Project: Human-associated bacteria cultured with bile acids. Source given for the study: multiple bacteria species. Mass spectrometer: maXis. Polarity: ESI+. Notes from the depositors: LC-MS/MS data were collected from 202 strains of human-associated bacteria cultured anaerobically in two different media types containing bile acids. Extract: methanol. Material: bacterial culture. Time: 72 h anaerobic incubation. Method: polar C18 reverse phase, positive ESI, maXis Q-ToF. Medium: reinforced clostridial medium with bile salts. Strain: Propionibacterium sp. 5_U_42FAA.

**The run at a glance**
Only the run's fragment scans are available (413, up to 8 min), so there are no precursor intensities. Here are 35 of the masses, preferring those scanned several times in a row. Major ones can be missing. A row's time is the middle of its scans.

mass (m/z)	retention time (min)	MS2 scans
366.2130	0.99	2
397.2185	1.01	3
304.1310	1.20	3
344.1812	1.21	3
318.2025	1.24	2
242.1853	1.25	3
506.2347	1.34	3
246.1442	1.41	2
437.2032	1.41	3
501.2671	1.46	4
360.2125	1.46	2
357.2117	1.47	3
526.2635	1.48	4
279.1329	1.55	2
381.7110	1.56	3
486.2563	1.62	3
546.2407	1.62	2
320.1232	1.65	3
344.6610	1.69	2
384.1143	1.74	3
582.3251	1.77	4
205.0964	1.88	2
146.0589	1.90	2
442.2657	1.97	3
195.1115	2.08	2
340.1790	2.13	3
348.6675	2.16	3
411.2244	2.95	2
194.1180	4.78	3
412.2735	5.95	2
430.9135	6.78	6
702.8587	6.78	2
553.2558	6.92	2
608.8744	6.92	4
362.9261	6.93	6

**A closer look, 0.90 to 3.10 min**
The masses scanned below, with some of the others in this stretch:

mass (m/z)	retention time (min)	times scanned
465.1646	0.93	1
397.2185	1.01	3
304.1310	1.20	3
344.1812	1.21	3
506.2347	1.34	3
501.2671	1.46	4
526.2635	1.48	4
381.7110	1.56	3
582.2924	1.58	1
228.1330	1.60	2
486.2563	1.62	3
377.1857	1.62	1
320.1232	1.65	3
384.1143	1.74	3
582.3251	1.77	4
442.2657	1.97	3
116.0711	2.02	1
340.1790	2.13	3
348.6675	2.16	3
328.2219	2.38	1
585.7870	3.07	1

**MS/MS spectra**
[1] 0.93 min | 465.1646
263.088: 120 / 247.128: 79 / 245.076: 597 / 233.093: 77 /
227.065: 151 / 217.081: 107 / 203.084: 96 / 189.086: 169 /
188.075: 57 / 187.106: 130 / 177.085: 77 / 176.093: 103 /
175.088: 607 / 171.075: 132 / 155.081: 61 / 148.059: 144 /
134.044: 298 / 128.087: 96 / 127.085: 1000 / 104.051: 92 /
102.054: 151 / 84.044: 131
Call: Ion C17H29N4O9S+, likely [M+H]+ of C17H28N4O9S; structure open.

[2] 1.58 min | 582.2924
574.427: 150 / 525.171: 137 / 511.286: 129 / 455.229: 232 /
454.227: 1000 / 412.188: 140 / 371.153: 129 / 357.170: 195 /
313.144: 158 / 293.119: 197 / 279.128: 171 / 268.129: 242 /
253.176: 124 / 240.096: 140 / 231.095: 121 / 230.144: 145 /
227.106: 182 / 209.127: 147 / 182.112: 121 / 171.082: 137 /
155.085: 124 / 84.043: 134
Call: Tentative composition C25H40N7O9+. A better scan would help confirm this. Confidence 0.58.
Peaks: 511.286: C23H39N6O7+ (loss of C2HNO2); 454.227: C15H32N7O9+; 412.188: C22H26N3O5+; 371.153: C10H23N6O9+; 293.119: C19H17O3+; 231.095: C4H15N4O7+; 155.085: C12H11+

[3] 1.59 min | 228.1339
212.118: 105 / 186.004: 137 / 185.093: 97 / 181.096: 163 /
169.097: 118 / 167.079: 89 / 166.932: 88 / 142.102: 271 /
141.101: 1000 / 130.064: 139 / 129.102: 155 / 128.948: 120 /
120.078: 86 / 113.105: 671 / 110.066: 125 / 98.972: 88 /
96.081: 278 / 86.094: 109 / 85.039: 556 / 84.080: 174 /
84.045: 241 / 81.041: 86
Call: Ion C10H18N3O3+, likely [M+H]+ of C10H17N3O3; structure open. Confidence 0.91. Likely class: Carboxylic acids and derivatives. A better scan would help confirm this.
Chance of each structure for C10H17N3O3 [M+H]+: CC(C)CC1NC(=O)C(CC(N)=O)NC1=O (0.12); Cordycedipeptide A, CCC(C)C1NC(=O)C(CC(N)=O)NC1=O (0.12); something else (0.76)
Peaks: 185.093: C8H13N2O3+ (loss of C2H5N); 169.097: C8H13N2O2+ (loss of C2H5NO); 141.101: C7H13N2O+ (loss of C3H5NO2); 129.102: C6H13N2O+ (loss of C4H5NO2); 96.081: C6H10N+; 85.039: C3H5N2O+; 84.080: C5H10N+; 84.045: C4H6NO+

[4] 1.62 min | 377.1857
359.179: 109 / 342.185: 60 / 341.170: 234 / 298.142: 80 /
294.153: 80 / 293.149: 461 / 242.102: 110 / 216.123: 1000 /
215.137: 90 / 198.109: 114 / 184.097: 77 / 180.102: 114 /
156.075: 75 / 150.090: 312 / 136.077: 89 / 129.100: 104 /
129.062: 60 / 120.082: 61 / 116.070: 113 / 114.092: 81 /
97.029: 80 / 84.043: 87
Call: Small ions: 116.070 C5H10NO2+, 114.092 C6H12NO+, 97.029 C5H5O2+.

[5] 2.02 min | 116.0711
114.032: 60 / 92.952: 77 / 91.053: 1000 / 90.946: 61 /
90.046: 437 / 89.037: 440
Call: Tentative composition C5H10NO2+. Possibly formed in the source. Much of the strong signal is not assigned to this ion.

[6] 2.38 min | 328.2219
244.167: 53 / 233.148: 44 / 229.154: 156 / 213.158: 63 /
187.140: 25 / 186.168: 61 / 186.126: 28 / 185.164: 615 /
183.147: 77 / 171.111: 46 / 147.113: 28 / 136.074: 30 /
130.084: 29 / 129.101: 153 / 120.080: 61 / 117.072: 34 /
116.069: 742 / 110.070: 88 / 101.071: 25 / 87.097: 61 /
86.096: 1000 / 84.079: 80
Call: Ion C16H30N3O4+, likely [M+H]+ of C16H29N3O4; structure open. A better scan would help confirm this. Confidence 0.93.
Chance of each structure for C16H29N3O4 [M+H]+: Val-Leu-Pro, CC(C)CC(NC(=O)C(N)C(C)C)C(=O)N1CCCC1C(=O)O (0.23); Val-Ile-Pro, CCC(C)C(NC(=O)C(N)C(C)C)C(=O)N1CCCC1C(=O)O (0.09); something else (0.68)
Peaks: 229.154: C11H21N2O3+ (loss of C5H9NO); 185.164: C10H21N2O+; 120.080: C8H10N+; 110.070: C5H8N3+; 86.096: C5H12N+

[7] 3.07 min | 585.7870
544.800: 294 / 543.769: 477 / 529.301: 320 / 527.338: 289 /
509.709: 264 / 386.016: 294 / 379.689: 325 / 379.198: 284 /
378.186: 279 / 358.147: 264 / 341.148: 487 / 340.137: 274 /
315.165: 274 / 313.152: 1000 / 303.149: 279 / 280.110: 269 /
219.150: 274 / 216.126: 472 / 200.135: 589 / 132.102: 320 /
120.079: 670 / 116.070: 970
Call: Small ions: 132.102 C6H14NO2+, 116.070 C5H10NO2+.

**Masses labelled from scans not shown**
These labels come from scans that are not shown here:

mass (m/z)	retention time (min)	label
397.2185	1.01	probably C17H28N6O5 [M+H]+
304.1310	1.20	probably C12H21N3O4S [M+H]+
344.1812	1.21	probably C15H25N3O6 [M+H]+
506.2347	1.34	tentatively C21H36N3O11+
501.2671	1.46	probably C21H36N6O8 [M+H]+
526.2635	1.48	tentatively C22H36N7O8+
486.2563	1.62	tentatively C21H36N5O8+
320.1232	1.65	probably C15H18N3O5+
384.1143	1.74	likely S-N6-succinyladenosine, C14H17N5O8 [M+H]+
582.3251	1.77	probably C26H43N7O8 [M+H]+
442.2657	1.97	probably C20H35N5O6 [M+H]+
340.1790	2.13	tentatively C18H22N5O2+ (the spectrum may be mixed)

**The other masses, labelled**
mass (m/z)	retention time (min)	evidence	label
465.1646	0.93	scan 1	probably C17H28N4O9S [M+H]+
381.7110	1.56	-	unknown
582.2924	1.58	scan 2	tentatively C25H40N7O9+
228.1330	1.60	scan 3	probably C10H17N3O3 [M+H]+
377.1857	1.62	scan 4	unknown
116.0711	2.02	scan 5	tentatively C5H10NO2+ (the spectrum may be mixed)
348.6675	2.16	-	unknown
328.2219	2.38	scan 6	probably C16H29N3O4 [M+H]+
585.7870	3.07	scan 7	unknown